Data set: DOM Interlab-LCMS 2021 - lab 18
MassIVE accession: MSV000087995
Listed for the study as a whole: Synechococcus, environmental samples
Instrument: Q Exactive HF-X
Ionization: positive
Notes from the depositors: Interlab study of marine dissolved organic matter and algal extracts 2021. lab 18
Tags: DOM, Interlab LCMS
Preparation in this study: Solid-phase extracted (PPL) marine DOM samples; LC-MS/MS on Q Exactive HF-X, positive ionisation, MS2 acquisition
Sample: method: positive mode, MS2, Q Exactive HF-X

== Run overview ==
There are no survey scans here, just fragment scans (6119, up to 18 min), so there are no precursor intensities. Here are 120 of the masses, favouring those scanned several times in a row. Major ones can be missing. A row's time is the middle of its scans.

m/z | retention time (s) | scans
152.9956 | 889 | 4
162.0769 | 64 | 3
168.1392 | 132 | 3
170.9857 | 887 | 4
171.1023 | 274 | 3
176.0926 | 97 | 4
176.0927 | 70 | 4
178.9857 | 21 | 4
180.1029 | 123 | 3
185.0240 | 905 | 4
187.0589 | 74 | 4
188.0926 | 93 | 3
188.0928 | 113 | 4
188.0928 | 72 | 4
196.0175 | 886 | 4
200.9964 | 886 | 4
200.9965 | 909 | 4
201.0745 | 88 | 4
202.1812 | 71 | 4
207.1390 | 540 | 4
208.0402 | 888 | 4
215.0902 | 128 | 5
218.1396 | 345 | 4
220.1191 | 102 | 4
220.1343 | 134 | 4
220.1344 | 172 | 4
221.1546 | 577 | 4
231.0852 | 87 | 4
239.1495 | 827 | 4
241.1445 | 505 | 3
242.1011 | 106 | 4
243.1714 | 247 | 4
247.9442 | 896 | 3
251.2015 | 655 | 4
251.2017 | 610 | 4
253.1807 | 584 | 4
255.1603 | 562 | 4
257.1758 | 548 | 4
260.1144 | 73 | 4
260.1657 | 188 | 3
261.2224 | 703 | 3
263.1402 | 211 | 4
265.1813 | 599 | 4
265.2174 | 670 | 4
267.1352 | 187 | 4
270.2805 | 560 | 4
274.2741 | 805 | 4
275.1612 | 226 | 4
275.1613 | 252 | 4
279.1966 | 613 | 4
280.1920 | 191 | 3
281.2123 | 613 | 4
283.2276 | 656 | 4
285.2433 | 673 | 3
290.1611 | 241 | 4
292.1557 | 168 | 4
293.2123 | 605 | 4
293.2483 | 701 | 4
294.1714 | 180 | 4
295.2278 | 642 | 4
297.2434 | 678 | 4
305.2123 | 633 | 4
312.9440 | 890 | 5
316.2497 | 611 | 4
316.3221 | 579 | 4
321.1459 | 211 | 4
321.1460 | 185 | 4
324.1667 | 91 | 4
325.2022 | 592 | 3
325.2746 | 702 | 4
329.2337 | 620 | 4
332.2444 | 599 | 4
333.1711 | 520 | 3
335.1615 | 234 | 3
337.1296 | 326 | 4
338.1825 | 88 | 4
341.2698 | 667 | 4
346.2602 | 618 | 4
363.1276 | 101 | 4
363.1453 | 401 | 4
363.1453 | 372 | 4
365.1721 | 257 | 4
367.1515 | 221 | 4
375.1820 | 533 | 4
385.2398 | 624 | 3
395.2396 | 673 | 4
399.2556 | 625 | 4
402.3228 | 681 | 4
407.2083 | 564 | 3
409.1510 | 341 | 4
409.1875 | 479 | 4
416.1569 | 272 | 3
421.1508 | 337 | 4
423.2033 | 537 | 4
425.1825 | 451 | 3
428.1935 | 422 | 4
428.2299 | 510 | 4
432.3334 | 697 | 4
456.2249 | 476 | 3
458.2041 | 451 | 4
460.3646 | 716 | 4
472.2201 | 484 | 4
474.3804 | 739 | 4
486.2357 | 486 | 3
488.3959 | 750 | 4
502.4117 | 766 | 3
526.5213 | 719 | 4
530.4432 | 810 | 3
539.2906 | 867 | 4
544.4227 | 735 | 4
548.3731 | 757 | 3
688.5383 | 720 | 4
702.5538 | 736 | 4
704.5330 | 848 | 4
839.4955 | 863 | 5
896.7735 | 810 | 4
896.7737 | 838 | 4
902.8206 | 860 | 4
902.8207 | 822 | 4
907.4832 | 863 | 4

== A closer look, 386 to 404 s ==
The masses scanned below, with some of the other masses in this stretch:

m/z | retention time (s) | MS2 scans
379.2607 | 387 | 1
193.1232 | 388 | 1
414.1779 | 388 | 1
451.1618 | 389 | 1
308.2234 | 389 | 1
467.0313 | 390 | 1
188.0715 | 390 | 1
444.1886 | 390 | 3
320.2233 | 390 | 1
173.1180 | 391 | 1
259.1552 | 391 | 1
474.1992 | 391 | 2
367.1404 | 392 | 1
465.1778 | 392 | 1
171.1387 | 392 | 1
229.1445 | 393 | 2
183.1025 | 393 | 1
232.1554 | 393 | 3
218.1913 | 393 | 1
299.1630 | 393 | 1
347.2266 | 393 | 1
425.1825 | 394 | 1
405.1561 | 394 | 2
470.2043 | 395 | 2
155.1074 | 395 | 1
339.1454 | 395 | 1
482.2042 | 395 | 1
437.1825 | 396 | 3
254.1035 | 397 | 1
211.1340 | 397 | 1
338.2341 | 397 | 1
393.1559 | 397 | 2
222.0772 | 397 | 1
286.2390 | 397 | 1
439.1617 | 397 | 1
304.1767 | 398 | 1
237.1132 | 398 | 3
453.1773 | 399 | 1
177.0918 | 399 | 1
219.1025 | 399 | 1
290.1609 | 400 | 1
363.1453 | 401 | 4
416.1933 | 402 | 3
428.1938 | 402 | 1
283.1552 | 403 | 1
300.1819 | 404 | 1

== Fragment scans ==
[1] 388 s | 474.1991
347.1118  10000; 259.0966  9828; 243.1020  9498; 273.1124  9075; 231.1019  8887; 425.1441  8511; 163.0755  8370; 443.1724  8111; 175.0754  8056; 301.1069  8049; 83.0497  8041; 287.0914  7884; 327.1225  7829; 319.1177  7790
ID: Best ion formula, uncertain: C21H32NO11+.
Peaks:
m/z 83.0497 C5H7O+
m/z 163.0755 C10H11O2+
m/z 175.0754 C11H11O2+
m/z 231.1019 C14H15O3+
m/z 243.1020 C15H15O3+
m/z 259.0966 C15H15O4+
m/z 327.1225 C19H19O5+
m/z 347.1118 C18H19O7+
m/z 425.1441 C20H25O10+

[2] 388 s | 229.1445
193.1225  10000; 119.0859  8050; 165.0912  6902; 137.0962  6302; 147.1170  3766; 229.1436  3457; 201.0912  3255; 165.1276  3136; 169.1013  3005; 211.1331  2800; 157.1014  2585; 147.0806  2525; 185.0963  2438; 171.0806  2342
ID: Ion C12H21O4+, likely [M+H]+ of C12H20O4; structure open.
Peaks:
m/z 119.0859 C9H11+
m/z 137.0962 C9H13O+ (C3H8O3 lost)
m/z 147.0806 C10H11O+
m/z 147.1170 C11H15+
m/z 157.1014 C12H13+
m/z 165.0912 C10H13O2+
m/z 165.1276 C11H17O+ (CH2O2 + H2O lost)
m/z 193.1225 C12H17O2+ (2 H2O lost)
m/z 211.1331 C12H19O3+ (H2O lost)
m/z 229.1436 C12H21O4+ precursor

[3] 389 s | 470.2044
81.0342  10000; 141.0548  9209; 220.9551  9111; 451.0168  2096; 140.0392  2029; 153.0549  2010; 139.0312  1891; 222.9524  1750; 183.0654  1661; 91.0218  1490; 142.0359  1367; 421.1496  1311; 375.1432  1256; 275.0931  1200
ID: Best ion formula, uncertain: C22H32NO10+. This scan alone may not settle the call.
Peaks:
m/z 81.0342 C5H5O+
m/z 141.0548 C7H9O3+
m/z 153.0549 C8H9O3+
m/z 183.0654 C9H11O4+
m/z 275.0931 C15H15O5+
m/z 375.1432 C20H23O7+
m/z 421.1496 C21H25O9+

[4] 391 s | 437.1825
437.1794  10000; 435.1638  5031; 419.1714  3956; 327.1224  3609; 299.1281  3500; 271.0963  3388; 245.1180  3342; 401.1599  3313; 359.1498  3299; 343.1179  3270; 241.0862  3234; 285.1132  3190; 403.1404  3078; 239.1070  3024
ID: Ion C22H29O9+, likely [M+H]+ of C22H28O9; structure open.
Peaks:
m/z 239.1070 C16H15O2+
m/z 241.0862 C15H13O3+
m/z 245.1180 C15H17O3+
m/z 271.0963 C16H15O4+
m/z 285.1132 C17H17O4+
m/z 299.1281 C18H19O4+
m/z 327.1224 C19H19O5+
m/z 343.1179 C19H19O6+
m/z 359.1498 C20H23O6+ (C2H6O3 lost)
m/z 401.1599 C22H25O7+ (2 H2O lost)
m/z 403.1404 C21H23O8+
m/z 419.1714 C22H27O8+ (H2O lost)
m/z 437.1794 C22H29O9+ precursor

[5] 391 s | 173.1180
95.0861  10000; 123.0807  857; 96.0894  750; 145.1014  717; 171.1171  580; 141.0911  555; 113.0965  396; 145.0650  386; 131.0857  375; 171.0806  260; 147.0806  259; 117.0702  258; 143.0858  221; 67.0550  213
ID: Ion C9H17O3+, likely [M+H]+ of C9H16O3; structure open.
Peaks:
m/z 95.0861 C7H11+ (C2H6O3 lost)
m/z 123.0807 C8H11O+
m/z 141.0911 C8H13O2+ (CH4O lost)

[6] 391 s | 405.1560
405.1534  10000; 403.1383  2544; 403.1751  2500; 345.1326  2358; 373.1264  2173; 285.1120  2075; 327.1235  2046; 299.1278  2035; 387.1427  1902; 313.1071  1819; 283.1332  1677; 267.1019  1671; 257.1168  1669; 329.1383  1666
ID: Best ion formula, uncertain: C21H25O8+.
Peaks:
m/z 257.1168 C16H17O3+
m/z 267.1019 C17H15O3+
m/z 283.1332 C18H19O3+
m/z 285.1120 C17H17O4+
m/z 299.1278 C18H19O4+
m/z 313.1071 C18H17O5+ (C3H8O3 lost)
m/z 327.1235 C19H19O5+ (C2H6O3 lost)
m/z 329.1383 C19H21O5+ (C2H4O3 lost)
m/z 345.1326 C19H21O6+ (C2H4O2 lost)
m/z 387.1427 C21H23O7+ (H2O lost)
m/z 405.1534 C21H25O8+ precursor

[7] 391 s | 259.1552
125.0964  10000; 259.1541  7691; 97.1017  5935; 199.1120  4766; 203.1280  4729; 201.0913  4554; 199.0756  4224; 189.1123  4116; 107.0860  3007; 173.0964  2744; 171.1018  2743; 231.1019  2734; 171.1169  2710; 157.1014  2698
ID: Ion formula C13H23O5+; adduct and structure open.
Peaks:
m/z 97.1017 C7H13+
m/z 107.0860 C8H11+
m/z 125.0964 C8H13O+
m/z 157.1014 C12H13+
m/z 171.1018 C9H15O3+ (C4H8O2 lost)
m/z 173.0964 C12H13O+
m/z 189.1123 C9H17O4+ (C4H6O lost)
m/z 203.1280 C10H19O4+ (C3H4O lost)
m/z 259.1541 C13H23O5+ precursor

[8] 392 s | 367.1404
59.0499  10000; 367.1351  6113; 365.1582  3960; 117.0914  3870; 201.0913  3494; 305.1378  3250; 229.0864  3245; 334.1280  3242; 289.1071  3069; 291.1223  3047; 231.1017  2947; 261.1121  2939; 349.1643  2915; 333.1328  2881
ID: By mass alone: 59.0499 C3H7O+.

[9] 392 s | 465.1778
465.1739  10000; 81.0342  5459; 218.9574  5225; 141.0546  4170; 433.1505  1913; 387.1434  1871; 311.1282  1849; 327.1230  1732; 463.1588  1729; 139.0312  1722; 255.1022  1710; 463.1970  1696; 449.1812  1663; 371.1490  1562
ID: Best ion formula, uncertain: C23H29O10+.
Peaks:
m/z 81.0342 C5H5O+
m/z 141.0546 C7H9O3+
m/z 255.1022 C16H15O3+
m/z 311.1282 C19H19O4+
m/z 327.1230 C19H19O5+
m/z 371.1490 C21H23O6+ (C2H6O4 lost)
m/z 387.1434 C21H23O7+ (C2H6O3 lost)
m/z 433.1505 C22H25O9+ (CH4O lost)
m/z 465.1739 C23H29O10+ precursor

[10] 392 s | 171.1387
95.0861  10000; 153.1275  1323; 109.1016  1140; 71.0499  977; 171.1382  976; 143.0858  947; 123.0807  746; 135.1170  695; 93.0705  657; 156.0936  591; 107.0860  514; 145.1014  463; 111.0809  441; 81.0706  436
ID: Ion C10H19O2+, likely [M+H]+ of C10H18O2; structure open.
Peaks:
m/z 71.0499 C4H7O+
m/z 81.0706 C6H9+ (C4H10O2 lost)
m/z 93.0705 C7H9+
m/z 95.0861 C7H11+ (C3H8O2 lost)
m/z 107.0860 C8H11+
m/z 109.1016 C8H13+ (C2H6O2 lost)
m/z 111.0809 C7H11O+ (C3H8O lost)
m/z 123.0807 C8H11O+
m/z 135.1170 C10H15+ (2 H2O lost)
m/z 153.1275 C10H17O+ (H2O lost)
m/z 171.1382 C10H19O2+ precursor

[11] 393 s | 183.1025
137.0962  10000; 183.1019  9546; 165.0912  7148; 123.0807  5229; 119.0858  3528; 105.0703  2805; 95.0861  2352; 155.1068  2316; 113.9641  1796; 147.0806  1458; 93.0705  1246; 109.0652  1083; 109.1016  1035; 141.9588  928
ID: Ion formula C10H15O3+; adduct and structure open.
Peaks:
m/z 93.0705 C7H9+ (C3H6O3 lost)
m/z 95.0861 C7H11+ (C3H4O3 lost)
m/z 105.0703 C8H9+ (C2H6O3 lost)
m/z 109.0652 C7H9O+ (C3H6O2 lost)
m/z 109.1016 C8H13+ (C2H2O3 lost)
m/z 119.0858 C9H11+ (CH2O2 + H2O lost)
m/z 123.0807 C8H11O+ (C2H4O2 lost)
m/z 137.0962 C9H13O+ (CH2O2 lost)
m/z 147.0806 C10H11O+ (2 H2O lost)
m/z 155.1068 C9H15O2+ (CO lost)
m/z 165.0912 C10H13O2+ (H2O lost)
m/z 183.1019 C10H15O3+ precursor

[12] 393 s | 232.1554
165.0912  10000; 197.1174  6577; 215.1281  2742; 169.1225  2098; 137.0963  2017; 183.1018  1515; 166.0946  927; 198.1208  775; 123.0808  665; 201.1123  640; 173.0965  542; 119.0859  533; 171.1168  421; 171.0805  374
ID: Ion formula C11H22NO4+; adduct and structure open.
Peaks:
m/z 119.0859 C9H11+
m/z 123.0808 C8H11O+
m/z 137.0963 C9H13O+
m/z 165.0912 C10H13O2+
m/z 169.1225 C10H17O2+ (CH5NO2 lost)
m/z 183.1018 C10H15O3+
m/z 197.1174 C11H17O3+ (H2O + NH3 lost)
m/z 201.1123 C10H17O4+ (CH5N lost)
m/z 215.1281 C11H19O4+ (NH3 lost)

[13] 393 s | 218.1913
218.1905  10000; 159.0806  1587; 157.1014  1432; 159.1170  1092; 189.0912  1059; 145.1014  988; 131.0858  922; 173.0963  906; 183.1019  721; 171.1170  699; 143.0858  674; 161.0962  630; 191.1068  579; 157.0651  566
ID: Neutral losses: C3H9N to 159.1170. By mass alone: 159.1170 C12H15+, 145.1014 C11H13+, 131.0858 C10H11+.

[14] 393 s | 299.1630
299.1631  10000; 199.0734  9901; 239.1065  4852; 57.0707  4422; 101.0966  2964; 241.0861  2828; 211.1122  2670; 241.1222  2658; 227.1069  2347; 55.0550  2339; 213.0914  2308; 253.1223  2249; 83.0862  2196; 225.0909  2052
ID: Ion formula C12H28O6P+; adduct and structure open. This scan alone may not settle the call.

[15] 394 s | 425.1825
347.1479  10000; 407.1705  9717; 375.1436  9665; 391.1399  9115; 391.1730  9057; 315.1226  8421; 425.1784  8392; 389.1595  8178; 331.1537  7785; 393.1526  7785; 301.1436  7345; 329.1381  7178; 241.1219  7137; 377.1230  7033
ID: Ion C21H29O9+, likely [M+H]+ of C21H28O9; structure open.
Peaks:
m/z 241.1219 C16H17O2+
m/z 301.1436 C18H21O4+
m/z 315.1226 C18H19O5+
m/z 329.1381 C19H21O5+
m/z 331.1537 C19H23O5+ (C2H6O4 lost)
m/z 347.1479 C19H23O6+ (C2H6O3 lost)
m/z 375.1436 C20H23O7+
m/z 377.1230 C19H21O8+
m/z 389.1595 C21H25O7+ (2 H2O lost)
m/z 391.1399 C20H23O8+
m/z 407.1705 C21H27O8+ (H2O lost)
m/z 425.1784 C21H29O9+ precursor

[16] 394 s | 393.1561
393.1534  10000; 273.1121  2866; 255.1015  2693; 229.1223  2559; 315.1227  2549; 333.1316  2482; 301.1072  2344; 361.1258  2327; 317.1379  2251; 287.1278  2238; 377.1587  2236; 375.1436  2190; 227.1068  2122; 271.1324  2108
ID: Ion formula C20H25O8+; adduct and structure open.
Peaks:
m/z 227.1068 C15H15O2+
m/z 229.1223 C15H17O2+
m/z 255.1015 C16H15O3+
m/z 271.1324 C17H19O3+
m/z 273.1121 C16H17O4+
m/z 287.1278 C17H19O4+
m/z 301.1072 C17H17O5+ (C3H8O3 lost)
m/z 315.1227 C18H19O5+ (C2H6O3 lost)
m/z 317.1379 C18H21O5+ (C2H4O3 lost)
m/z 375.1436 C20H23O7+ (H2O lost)
m/z 393.1534 C20H25O8+ precursor

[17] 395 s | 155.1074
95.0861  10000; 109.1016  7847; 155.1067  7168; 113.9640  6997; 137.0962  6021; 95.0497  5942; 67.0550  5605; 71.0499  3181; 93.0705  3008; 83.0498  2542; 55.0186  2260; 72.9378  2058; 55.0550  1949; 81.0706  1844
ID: Ion formula C9H15O2+; adduct and structure open.
Peaks:
m/z 55.0186 C3H3O+
m/z 55.0550 C4H7+
m/z 67.0550 C5H7+ (C4H8O2 lost)
m/z 71.0499 C4H7O+ (C5H8O lost)
m/z 81.0706 C6H9+ (C3H6O2 lost)
m/z 83.0498 C5H7O+ (C4H8O lost)
m/z 93.0705 C7H9+ (C2H6O2 lost)
m/z 95.0497 C6H7O+ (C3H8O lost)
m/z 95.0861 C7H11+ (C2H4O2 lost)
m/z 109.1016 C8H13+ (CH2O2 lost)
m/z 137.0962 C9H13O+ (H2O lost)
m/z 155.1067 C9H15O2+ precursor

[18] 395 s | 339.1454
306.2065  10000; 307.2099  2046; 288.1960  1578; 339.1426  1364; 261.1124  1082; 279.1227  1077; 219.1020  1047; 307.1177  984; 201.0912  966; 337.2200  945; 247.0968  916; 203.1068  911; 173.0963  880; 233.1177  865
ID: Ion C17H23O7+, likely [M+H]+ of C17H22O7; structure open. Some main peaks are unassigned, so the spectrum may be mixed.

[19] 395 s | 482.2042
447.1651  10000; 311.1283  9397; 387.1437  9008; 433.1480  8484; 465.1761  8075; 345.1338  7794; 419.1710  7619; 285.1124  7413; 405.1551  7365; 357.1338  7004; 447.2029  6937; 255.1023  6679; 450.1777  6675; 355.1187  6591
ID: Best ion formula, uncertain: C23H32NO10+. Another ion of the same compound would help confirm this.
Peaks:
m/z 255.1023 C16H15O3+
m/z 285.1124 C17H17O4+
m/z 345.1338 C19H21O6+
m/z 355.1187 C20H19O6+
m/z 357.1338 C20H21O6+
m/z 387.1437 C21H23O7+
m/z 405.1551 C21H25O8+ (C2H7NO2 lost)
m/z 419.1710 C22H27O8+ (CH5NO2 lost)
m/z 433.1480 C22H25O9+
m/z 447.1651 C23H27O9+ (H2O + NH3 lost)
m/z 450.1777 C22H28NO9+ (CH4O lost)
m/z 465.1761 C23H29O10+ (NH3 lost)

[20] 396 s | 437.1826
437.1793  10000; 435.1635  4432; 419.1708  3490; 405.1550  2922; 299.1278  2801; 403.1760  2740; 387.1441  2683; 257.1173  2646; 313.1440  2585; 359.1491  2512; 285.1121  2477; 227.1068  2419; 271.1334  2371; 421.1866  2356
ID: Best ion formula, uncertain: C22H29O9+.
Peaks:
m/z 227.1068 C15H15O2+
m/z 257.1173 C16H17O3+
m/z 271.1334 C17H19O3+
m/z 285.1121 C17H17O4+
m/z 299.1278 C18H19O4+
m/z 313.1440 C19H21O4+
m/z 359.1491 C20H23O6+ (C2H6O3 lost)
m/z 387.1441 C21H23O7+
m/z 405.1550 C21H25O8+ (CH4O lost)
m/z 419.1708 C22H27O8+ (H2O lost)
m/z 437.1793 C22H29O9+ precursor
Chance of each structure for C22H28O9 [M+H]+:
holocanthone, CC(=O)OC1C(=O)OC2CC3C(C)=CC(=O)C(O)C3(C)C3C4(O)OCC23C1C(C)C4O 0.29
COC(=O)C(CC(=O)O)C1(C)CCC2C(=O)OC(c3ccoc3)CC2(C)C1C(=O)OC 0.04
COC(=O)CC(C(=O)OC)C1(C)CCC2C(=O)OC(c3ccoc3)CC2C1C(=O)OC 0.04
none of these 0.63

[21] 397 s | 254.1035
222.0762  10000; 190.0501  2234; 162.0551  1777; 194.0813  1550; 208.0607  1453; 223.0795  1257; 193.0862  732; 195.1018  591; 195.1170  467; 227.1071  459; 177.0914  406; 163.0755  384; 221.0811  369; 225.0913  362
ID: Ion formula C12H16NO5+; adduct and structure open.
Peaks:
m/z 162.0551 C9H8NO2+ (C3H8O3 lost)
m/z 177.0914 C11H13O2+ (CH3NO3 lost)
m/z 190.0501 C10H8NO3+
m/z 193.0862 C11H13O3+ (CH3NO2 lost)
m/z 194.0813 C10H12NO3+ (C2H4O2 lost)
m/z 195.1018 C11H15O3+ (CHNO2 lost)
m/z 208.0607 C10H10NO4+ (C2H6O lost)
m/z 222.0762 C11H12NO4+ (CH4O lost)
Chance of each structure for C12H15NO5 [M+H]+:
COC(=O)CCc1c(C=O)[nH]c(C(=O)OC)c1C 0.08
methyl 2-cyano-5-(2-methoxy-5-oxofuran-2-yl)pentanoate, COC(=O)C(C#N)CCCC1(OC)C=CC(=O)O1 0.05
none of these 0.87

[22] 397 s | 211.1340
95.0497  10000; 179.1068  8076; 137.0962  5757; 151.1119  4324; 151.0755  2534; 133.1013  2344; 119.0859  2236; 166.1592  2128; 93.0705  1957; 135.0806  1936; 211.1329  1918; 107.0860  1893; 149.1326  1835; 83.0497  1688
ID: Ion C12H19O3+, likely [M+H]+ of C12H18O3; structure open.
Peaks:
m/z 83.0497 C5H7O+
m/z 93.0705 C7H9+
m/z 95.0497 C6H7O+
m/z 107.0860 C8H11+
m/z 119.0859 C9H11+ (C3H8O3 lost)
m/z 133.1013 C10H13+ (C2H6O3 lost)
m/z 135.0806 C9H11O+ (C3H8O2 lost)
m/z 137.0962 C9H13O+ (C3H6O2 lost)
m/z 149.1326 C11H17+ (CH2O3 lost)
m/z 151.0755 C9H11O2+ (C3H8O lost)
m/z 151.1119 C10H15O+ (C2H4O2 lost)
m/z 179.1068 C11H15O2+ (CH4O lost)
m/z 211.1329 C12H19O3+ precursor
Chance of each structure for C12H18O3 [M+H]+:
Jasmonic acid, CCC=CCC1C(=O)CCC1CC(=O)O 0.12
methyl 2-(2,6,6-trimethyl-4-oxocyclohex-2-en-1-yl)acetate, COC(=O)CC1C(C)=CC(=O)CC1(C)C 0.04
methyl 2-[2-[(Z)-but-2-enyl]-4-oxocyclopentyl]acetate, CC=CCC1CC(=O)CC1CC(=O)OC 0.04
methyl 3-(5,5-dimethyl-6-oxocyclohexen-1-yl)propanoate, COC(=O)CCC1=CCCC(C)(C)C1=O 0.04
Methyl 7-(2-furyl)heptanoate, COC(=O)CCCCCCc1ccco1 0.03
none of these 0.73

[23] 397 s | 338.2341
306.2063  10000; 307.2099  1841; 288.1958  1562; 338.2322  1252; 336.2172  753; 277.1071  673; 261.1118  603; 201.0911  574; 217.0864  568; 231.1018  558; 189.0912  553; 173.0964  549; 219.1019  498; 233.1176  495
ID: Best ion formula, uncertain: C19H32NO4+.
Peaks:
m/z 173.0964 C12H13O+
m/z 288.1958 C18H26NO2+
m/z 306.2063 C18H28NO3+ (CH4O lost)
m/z 338.2322 C19H32NO4+ precursor

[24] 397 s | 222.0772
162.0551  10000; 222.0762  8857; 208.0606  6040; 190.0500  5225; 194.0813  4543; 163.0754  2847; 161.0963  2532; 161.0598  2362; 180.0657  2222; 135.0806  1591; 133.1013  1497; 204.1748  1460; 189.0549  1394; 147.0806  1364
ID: Best ion formula, uncertain: C11H12NO4+.
Peaks:
m/z 135.0806 C9H11O+ (C2HNO3 lost)
m/z 147.0806 C10H11O+ (CHNO3 lost)
m/z 161.0598 C10H9O2+ (CH3NO2 lost)
m/z 162.0551 C9H8NO2+ (C2H4O2 lost)
m/z 163.0754 C10H11O2+ (CHNO2 lost)
m/z 180.0657 C9H10NO3+ (C2H2O lost)
m/z 190.0500 C10H8NO3+ (CH4O lost)
m/z 194.0813 C10H12NO3+ (CO lost)
m/z 208.0606 C10H10NO4+ (CH2 lost)
m/z 222.0762 C11H12NO4+ precursor

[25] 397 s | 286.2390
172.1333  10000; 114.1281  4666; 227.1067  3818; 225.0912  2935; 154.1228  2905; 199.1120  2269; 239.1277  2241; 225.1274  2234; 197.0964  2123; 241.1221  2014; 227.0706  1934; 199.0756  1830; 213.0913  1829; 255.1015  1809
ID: Best ion formula, uncertain: C16H32NO3+. Some main peaks are unassigned, so the spectrum may be mixed.

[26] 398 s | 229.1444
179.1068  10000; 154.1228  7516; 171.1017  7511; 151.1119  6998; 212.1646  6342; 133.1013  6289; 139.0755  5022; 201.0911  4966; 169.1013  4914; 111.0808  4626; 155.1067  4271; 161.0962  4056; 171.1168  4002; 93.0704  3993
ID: Ion C12H21O4+, likely [M+H]+ of C12H20O4; structure open.
Peaks:
m/z 93.0704 C7H9+
m/z 111.0808 C7H11O+
m/z 133.1013 C10H13+
m/z 139.0755 C8H11O2+ (C4H10O2 lost)
m/z 151.1119 C10H15O+ (C2H6O3 lost)
m/z 155.1067 C9H15O2+ (C3H6O2 lost)
m/z 161.0962 C11H13O+
m/z 171.1017 C9H15O3+ (C3H6O lost)
m/z 179.1068 C11H15O2+

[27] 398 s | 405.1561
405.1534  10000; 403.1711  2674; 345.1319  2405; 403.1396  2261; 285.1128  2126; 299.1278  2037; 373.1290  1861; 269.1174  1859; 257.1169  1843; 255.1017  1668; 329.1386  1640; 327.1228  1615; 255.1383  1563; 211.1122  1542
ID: Best ion formula, uncertain: C21H25O8+.
Peaks:
m/z 211.1122 C15H15O+
m/z 255.1017 C16H15O3+
m/z 255.1383 C17H19O2+
m/z 257.1169 C16H17O3+
m/z 269.1174 C17H17O3+
m/z 285.1128 C17H17O4+
m/z 299.1278 C18H19O4+
m/z 327.1228 C19H19O5+ (C2H6O3 lost)
m/z 329.1386 C19H21O5+ (C2H4O3 lost)
m/z 373.1290 C20H21O7+ (CH4O lost)
m/z 405.1534 C21H25O8+ precursor

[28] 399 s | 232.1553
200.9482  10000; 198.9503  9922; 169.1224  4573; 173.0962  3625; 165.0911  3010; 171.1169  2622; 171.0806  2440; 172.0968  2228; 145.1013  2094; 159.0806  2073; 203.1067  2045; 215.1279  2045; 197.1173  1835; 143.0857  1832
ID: Ion formula C11H22NO4+; adduct and structure open. Some main peaks are unassigned, so the spectrum may be mixed.

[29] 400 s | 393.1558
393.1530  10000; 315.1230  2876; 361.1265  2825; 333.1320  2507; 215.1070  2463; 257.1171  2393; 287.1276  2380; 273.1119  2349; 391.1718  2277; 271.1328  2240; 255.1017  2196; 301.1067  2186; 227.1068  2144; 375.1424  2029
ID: Ion C20H25O8+, likely [M+H]+ of C20H24O8; structure open.
Peaks:
m/z 215.1070 C14H15O2+
m/z 227.1068 C15H15O2+
m/z 255.1017 C16H15O3+
m/z 257.1171 C16H17O3+
m/z 271.1328 C17H19O3+
m/z 273.1119 C16H17O4+
m/z 287.1276 C17H19O4+
m/z 301.1067 C17H17O5+ (C3H8O3 lost)
m/z 315.1230 C18H19O5+ (C2H6O3 lost)
m/z 393.1530 C20H25O8+ precursor

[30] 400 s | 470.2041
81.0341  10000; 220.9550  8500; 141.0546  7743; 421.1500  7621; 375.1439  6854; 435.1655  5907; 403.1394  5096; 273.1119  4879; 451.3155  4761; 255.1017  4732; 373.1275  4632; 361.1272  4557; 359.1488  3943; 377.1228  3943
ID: Best ion formula, uncertain: C22H32NO10+.
Peaks:
m/z 81.0341 C5H5O+
m/z 141.0546 C7H9O3+
m/z 255.1017 C16H15O3+
m/z 273.1119 C16H17O4+
m/z 359.1488 C20H23O6+
m/z 361.1272 C19H21O7+
m/z 373.1275 C20H21O7+
m/z 375.1439 C20H23O7+
m/z 377.1228 C19H21O8+
m/z 403.1394 C21H23O8+
m/z 421.1500 C21H25O9+
m/z 435.1655 C22H27O9+ (H2O + NH3 lost)

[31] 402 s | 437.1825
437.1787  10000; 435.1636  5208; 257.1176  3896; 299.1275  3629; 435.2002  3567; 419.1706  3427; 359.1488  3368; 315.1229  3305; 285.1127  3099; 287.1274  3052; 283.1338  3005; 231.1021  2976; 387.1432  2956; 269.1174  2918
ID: Best ion formula, uncertain: C22H29O9+.
Peaks:
m/z 231.1021 C14H15O3+
m/z 257.1176 C16H17O3+
m/z 269.1174 C17H17O3+
m/z 283.1338 C18H19O3+
m/z 285.1127 C17H17O4+
m/z 287.1274 C17H19O4+
m/z 299.1275 C18H19O4+
m/z 315.1229 C18H19O5+
m/z 359.1488 C20H23O6+ (C2H6O3 lost)
m/z 387.1432 C21H23O7+
m/z 419.1706 C22H27O8+ (H2O lost)
m/z 437.1787 C22H29O9+ precursor

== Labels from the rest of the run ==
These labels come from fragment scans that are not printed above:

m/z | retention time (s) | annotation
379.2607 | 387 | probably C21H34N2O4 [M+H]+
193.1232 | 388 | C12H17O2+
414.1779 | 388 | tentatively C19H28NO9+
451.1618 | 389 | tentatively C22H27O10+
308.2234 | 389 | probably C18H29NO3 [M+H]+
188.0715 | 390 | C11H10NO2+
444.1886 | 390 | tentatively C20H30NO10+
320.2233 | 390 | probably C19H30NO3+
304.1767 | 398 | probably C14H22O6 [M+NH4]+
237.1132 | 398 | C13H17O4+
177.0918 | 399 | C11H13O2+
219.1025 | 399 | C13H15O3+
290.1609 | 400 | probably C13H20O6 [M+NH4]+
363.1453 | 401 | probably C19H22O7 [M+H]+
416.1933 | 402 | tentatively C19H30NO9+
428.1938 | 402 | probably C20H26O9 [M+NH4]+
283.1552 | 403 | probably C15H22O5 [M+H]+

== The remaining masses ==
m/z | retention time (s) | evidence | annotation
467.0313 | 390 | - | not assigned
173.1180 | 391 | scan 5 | probably C9H16O3 [M+H]+
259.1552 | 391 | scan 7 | C13H23O5+
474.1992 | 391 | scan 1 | tentatively C21H32NO11+
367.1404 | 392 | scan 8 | not assigned
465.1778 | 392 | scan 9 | tentatively C23H29O10+
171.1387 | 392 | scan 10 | probably C10H18O2 [M+H]+
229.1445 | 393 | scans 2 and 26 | probably C12H20O4 [M+H]+
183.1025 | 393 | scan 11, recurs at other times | C10H15O3+ (perhaps background, or a peak's tail)
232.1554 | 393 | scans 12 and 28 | C11H22NO4+
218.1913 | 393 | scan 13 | not assigned
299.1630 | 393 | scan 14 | probably C12H28O6P+
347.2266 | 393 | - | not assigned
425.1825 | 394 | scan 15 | probably C21H28O9 [M+H]+
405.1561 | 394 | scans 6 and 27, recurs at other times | tentatively C21H25O8+ (perhaps background, or a peak's tail)
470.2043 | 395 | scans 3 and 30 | tentatively C22H32NO10+
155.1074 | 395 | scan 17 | C9H15O2+
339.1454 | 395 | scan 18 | probably C17H22O7 [M+H]+ (the spectrum may be mixed)
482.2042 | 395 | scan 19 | tentatively C23H32NO10+
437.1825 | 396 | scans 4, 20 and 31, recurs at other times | probably C22H28O9 [M+H]+ (perhaps background, or a peak's tail)
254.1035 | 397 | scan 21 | C12H16NO5+
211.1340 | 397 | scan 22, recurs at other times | probably C12H18O3 [M+H]+ (perhaps background, or a peak's tail)
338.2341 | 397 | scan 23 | tentatively C19H32NO4+
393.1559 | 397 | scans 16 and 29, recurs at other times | probably C20H24O8 [M+H]+ (perhaps background, or a peak's tail)
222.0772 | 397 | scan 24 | tentatively C11H12NO4+
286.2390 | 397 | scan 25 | tentatively C16H32NO3+ (the spectrum may be mixed)
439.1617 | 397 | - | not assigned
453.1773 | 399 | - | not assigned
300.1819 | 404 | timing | probably [M+NH4]+ of the molecule that gives 283.1552 (C15H22O5)

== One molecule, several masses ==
- At 403 s, 2 masses probably come from one molecule, C15H22O5: 283.1552 [M+H]+ and 300.1819 [M+NH4]+.